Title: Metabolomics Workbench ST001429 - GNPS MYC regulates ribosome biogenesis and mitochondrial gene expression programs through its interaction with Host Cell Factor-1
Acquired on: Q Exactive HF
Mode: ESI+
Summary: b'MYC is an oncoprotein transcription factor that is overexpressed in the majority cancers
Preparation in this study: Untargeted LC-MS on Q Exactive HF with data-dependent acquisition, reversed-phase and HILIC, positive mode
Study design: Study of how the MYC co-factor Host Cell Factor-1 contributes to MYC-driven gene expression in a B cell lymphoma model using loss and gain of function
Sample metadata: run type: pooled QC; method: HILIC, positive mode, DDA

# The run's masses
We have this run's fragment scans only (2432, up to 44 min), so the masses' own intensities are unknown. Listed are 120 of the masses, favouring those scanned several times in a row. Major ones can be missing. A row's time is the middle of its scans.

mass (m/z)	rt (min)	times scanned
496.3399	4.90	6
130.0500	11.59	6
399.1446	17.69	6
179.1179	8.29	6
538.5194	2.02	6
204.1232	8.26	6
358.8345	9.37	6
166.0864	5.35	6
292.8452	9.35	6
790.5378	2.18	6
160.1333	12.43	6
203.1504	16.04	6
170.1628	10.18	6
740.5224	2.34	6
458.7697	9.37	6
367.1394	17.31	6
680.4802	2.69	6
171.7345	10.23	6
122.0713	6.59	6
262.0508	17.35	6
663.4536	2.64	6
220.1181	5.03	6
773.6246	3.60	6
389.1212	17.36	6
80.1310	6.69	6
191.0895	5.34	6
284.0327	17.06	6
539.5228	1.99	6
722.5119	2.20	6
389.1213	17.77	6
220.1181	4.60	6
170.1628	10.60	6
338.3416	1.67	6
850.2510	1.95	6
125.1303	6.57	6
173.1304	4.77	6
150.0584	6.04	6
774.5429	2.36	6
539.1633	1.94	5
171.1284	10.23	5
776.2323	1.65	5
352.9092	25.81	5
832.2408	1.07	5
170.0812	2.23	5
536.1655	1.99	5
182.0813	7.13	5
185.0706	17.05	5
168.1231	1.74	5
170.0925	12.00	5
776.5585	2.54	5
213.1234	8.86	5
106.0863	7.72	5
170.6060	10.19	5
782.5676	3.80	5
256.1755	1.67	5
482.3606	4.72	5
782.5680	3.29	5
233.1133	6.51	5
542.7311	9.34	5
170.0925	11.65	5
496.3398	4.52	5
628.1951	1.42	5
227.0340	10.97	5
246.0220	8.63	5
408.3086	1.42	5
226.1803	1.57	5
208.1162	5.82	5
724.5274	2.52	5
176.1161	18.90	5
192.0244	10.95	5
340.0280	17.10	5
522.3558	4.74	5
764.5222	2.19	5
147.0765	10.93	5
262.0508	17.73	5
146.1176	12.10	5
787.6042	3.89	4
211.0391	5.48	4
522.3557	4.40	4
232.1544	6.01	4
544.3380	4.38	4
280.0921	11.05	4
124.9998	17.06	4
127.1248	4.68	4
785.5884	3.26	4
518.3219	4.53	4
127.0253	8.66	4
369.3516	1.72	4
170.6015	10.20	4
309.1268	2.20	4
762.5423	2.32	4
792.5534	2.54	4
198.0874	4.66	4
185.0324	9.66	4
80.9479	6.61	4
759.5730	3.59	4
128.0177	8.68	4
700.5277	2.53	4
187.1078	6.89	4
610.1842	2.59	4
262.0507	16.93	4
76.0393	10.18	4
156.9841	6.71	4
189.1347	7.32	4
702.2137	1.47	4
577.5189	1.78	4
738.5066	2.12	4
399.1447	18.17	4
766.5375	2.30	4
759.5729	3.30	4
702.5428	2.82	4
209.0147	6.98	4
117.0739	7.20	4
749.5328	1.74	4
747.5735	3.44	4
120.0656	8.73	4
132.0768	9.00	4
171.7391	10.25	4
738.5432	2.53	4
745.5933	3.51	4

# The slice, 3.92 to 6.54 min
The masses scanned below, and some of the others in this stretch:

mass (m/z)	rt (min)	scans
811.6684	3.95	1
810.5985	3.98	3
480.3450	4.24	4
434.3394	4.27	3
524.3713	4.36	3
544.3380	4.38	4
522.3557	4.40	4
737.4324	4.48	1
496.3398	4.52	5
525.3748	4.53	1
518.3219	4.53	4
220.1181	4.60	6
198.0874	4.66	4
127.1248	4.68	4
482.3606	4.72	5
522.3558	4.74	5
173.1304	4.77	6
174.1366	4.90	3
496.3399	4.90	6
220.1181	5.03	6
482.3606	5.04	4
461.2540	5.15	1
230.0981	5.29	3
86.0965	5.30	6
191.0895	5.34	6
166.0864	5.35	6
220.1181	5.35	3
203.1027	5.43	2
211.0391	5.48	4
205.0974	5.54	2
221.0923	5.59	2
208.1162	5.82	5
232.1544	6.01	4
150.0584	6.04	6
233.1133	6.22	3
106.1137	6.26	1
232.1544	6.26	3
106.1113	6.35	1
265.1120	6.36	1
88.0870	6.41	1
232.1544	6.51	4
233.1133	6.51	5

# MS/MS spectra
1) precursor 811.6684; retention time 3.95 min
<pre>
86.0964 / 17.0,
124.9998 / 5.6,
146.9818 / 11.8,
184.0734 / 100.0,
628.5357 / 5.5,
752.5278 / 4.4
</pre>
Likely the lipid SM 42:3;O2 (C47H91N2O6P, [M+H]+). Confidence 0.76.
Peak formulas, by exact mass:
- 184.0734 C5H15NO4P+
- 124.9998 C2H6O4P+
- 86.0964 C5H12N+

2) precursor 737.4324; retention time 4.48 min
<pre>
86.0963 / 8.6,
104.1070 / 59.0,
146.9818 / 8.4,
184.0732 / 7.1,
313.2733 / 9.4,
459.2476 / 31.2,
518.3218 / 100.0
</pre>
Low-mass fragments fit 104.1070 C5H14NO+, 86.0963 C5H12N+. No confident formula. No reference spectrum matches.

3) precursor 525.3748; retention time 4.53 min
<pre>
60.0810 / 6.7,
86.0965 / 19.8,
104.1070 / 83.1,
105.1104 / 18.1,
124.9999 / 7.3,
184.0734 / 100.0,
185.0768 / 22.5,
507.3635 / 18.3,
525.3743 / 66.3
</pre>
Composition C26H55NO7P+; not identified further. Confidence 0.98. Likely class: Glycerophospholipids. What was isolated is the M+1 isotope of that ion.

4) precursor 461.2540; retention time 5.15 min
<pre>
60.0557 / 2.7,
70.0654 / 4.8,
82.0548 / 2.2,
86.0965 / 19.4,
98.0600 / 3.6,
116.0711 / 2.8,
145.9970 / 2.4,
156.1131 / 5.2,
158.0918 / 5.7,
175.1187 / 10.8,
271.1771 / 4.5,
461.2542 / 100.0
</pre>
C19H37N6O5S+; most likely C19H36N6O5S as [M+H]+. No structure assigned. Confidence 0.81.
Peak formulas, by exact mass:
- 461.2542 precursor
- 271.1771 C12H23N4O3+
- 175.1187 C6H15N4O2+
- 158.0918 C6H12N3O2+
- 156.1131 C7H14N3O+
- 116.0711 C5H10NO2+
- 98.0600 C5H8NO+
- 86.0965 C5H12N+
- 70.0654 C4H8N+

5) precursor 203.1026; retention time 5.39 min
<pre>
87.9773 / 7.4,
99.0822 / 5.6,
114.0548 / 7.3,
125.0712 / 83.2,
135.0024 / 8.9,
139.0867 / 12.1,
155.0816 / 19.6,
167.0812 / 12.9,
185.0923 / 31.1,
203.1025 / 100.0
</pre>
Composition C8H15N2O4+; not identified further. Confidence 0.99.
Peak formulas, by exact mass:
- 203.1025 precursor
- 185.0923 C8H13N2O3+ loss of H2O
- 167.0812 C8H11N2O2+ loss of 2 H2O
- 155.0816 C7H11N2O2+ loss of CH4O2
- 139.0867 C7H11N2O+ loss of CH2O2 + H2O
- 125.0712 C6H9N2O+ loss of C2H6O3
- 114.0548 C5H8NO2+ loss of C3H7NO2

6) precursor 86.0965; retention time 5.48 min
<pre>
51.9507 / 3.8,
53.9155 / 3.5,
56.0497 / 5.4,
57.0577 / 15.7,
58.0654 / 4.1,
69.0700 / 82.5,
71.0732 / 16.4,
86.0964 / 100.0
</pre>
C5H12N+; most likely C5H11N as [M+H]+. No structure assigned. Confidence 0.81.
Peak formulas, by exact mass:
- 86.0964 precursor
- 69.0700 C5H9+ loss of NH3
- 58.0654 C3H8N+ loss of C2H4
- 56.0497 C3H6N+ loss of C2H6

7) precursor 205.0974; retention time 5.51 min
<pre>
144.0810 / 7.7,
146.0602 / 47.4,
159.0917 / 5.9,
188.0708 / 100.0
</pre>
C11H12N2O2, seen as [M+H]+. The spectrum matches Tryptophan, NC(Cc1c[nH]c2ccccc12)C(=O)O (MSI level 2). Alternative with the same formula: O=C(O)CNCc1c[nH]c2ccccc12.
Peak formulas, by exact mass:
- 188.0708 C11H10NO2+ loss of NH3
- 159.0917 C10H11N2+ loss of CH2O2
- 146.0602 C9H8NO+ loss of C2H5NO
- 144.0810 C10H10N+ loss of CH3NO2

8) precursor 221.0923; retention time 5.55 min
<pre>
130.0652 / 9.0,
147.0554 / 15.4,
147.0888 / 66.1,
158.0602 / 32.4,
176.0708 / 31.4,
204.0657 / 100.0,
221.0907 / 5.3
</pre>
C11H13N2O3+; most likely C11H12N2O3 as [M+H]+. No structure assigned. Confidence 0.95.
Peak formulas, by exact mass:
- 221.0907 precursor
- 204.0657 C11H10NO3+ loss of NH3
- 176.0708 C10H10NO2+ loss of CH3NO
- 158.0602 C10H8NO+ loss of CH5NO2
- 147.0554 C8H7N2O+ loss of C3H6O2
- 130.0652 C9H8N+ loss of C2H5NO3
Possible structures (probability):
- 5-hydroxy-l-tryptophan, NC(Cc1c[nH]c2ccc(O)cc12)C(=O)O as [M+H]+ 0.10
- Indole-3-pyrubate, O=C(O)C(=O)Cc1c[nH]c2ccccc12 as [M+NH4]+ 0.08
- Oxindolylalanine, NC(CC1C(=O)Nc2ccccc21)C(=O)O as [M+H]+ 0.05
- something else 0.77

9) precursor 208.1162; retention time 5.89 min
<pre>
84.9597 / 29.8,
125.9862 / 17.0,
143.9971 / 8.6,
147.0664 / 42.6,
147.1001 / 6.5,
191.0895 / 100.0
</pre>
Mass differences fit NH3 to 191.0895. No confident formula. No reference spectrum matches.

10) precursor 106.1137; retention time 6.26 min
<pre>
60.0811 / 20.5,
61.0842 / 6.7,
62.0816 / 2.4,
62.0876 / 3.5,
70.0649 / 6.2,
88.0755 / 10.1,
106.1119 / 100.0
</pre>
No confident formula. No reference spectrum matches.

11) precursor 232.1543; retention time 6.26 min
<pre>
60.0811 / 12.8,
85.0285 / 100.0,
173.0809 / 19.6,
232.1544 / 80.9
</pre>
[M]+ of CAR 4:0, C11H22NO4; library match, given at the level the spectrum supports. The spectrum gives chain length, not branching or attachment site.
Peak formulas, by exact mass:
- 232.1544 precursor
- 173.0809 C8H13O4+ loss of C3H9N
- 85.0285 C4H5O2+
- 60.0811 C3H10N+

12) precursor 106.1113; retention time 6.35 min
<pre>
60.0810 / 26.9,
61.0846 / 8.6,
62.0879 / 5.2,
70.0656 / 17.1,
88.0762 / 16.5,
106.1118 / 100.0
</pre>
Low-mass fragments fit 60.0810 C3H10N+. No confident formula. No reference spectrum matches.

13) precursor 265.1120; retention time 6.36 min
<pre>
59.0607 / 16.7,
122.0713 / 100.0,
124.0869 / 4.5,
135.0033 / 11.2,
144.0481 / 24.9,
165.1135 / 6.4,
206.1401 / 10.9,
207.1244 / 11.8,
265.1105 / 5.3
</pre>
Composition C12H17N4OS+; not identified further. Confidence 1.00.
Peak formulas, by exact mass:
- 265.1105 precursor
- 207.1244 C10H15N4O+ loss of C2H2S
- 165.1135 C8H13N4+ loss of C4H4OS
- 144.0481 C6H10NOS+
- 124.0869 C6H10N3+
- 122.0713 C6H8N3+
- 59.0607 C2H7N2+

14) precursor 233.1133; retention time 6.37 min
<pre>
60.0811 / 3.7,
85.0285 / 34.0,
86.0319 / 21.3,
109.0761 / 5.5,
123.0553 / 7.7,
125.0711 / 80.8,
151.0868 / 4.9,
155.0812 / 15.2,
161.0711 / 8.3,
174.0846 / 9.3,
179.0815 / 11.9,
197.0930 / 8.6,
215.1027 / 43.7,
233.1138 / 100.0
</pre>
C9H17N2O5+; most likely C9H16N2O5 as [M+H]+. No structure assigned. Confidence 0.97. Likely class: Azoles.
Peak formulas, by exact mass:
- 233.1138 precursor
- 215.1027 C9H15N2O4+ loss of H2O
- 197.0930 C9H13N2O3+ loss of 2 H2O
- 179.0815 C9H11N2O2+ loss of 3 H2O
- 161.0711 C9H9N2O+
- 155.0812 C7H11N2O2+ loss of C2H6O3
- 151.0868 C8H11N2O+
- 125.0711 C6H9N2O+
- 123.0553 C6H7N2O+
- 109.0761 C6H9N2+
- 85.0285 C4H5O2+
- 60.0811 C3H10N+
Possible structures for C9H16N2O5 [M+H]+ (probability):
- CC(O)c1ncc(C(O)C(O)C(O)CO)[nH]1 0.14
- Cc1ncc(C(O)C(O)C(O)C(O)CO)[nH]1 (in silico) 0.07
- OCC(O)C(O)C(O)C(O)Cc1cnc[nH]1 (in silico) 0.07
- something else 0.72

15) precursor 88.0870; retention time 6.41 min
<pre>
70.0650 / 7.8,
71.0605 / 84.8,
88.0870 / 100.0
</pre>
C3H10N3+; most likely C3H9N3 as [M+H]+. No structure assigned. Confidence 0.98.
Peak formulas, by exact mass:
- 88.0870 precursor
- 71.0605 C3H7N2+ loss of NH3

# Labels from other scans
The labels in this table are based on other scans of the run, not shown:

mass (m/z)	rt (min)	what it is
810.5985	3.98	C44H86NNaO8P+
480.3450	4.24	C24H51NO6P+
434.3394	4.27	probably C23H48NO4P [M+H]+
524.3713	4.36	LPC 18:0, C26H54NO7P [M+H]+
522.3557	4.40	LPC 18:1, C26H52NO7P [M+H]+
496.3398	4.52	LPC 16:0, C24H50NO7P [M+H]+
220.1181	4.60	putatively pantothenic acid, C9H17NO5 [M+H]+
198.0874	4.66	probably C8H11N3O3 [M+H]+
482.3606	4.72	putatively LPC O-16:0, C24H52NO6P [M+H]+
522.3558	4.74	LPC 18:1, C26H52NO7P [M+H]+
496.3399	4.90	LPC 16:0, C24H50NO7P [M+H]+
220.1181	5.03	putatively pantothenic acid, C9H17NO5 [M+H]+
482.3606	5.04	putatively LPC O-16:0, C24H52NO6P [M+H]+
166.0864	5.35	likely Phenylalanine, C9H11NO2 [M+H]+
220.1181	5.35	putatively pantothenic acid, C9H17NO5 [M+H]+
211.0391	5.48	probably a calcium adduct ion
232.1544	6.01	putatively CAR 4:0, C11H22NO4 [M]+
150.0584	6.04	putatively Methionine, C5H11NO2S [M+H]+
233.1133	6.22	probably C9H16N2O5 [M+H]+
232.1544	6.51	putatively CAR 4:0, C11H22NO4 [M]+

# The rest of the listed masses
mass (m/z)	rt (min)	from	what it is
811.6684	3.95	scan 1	likely SM 42:3;O2, C47H91N2O6P [M+H]+
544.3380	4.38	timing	probably [M+Na]+ of the molecule that gives 522.3557 (LPC 18:1)
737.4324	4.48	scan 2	unassigned
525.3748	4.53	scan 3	perhaps an isotope peak of C26H55NO7P+
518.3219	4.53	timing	probably [M+Na]+ of the molecule that gives 496.3398 (LPC 16:0)
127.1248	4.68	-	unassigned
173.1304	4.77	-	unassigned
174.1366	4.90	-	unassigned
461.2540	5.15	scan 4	probably C19H36N6O5S [M+H]+
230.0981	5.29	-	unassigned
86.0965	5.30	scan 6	probably C5H11N [M+H]+
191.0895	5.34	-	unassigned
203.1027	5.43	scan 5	C8H15N2O4+
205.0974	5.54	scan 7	putatively Tryptophan or an isomer, C11H12N2O2 [M+H]+
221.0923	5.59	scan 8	probably C11H12N2O3 [M+H]+
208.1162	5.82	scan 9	unassigned
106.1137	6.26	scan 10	unassigned
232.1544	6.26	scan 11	putatively CAR 4:0, C11H22NO4 [M]+
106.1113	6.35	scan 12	unassigned
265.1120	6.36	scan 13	C12H17N4OS+
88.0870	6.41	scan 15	probably C3H9N3 [M+H]+
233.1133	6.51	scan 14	probably C9H16N2O5 [M+H]+

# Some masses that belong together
- At 4.40 min, 2 masses probably come from one molecule, LPC 18:1 (C26H52NO7P): 522.3557 [M+H]+ and 544.3380 [M+Na]+.
- At 4.52 min, 2 masses probably come from one molecule, LPC 16:0 (C24H50NO7P): 496.3398 [M+H]+ and 518.3219 [M+Na]+.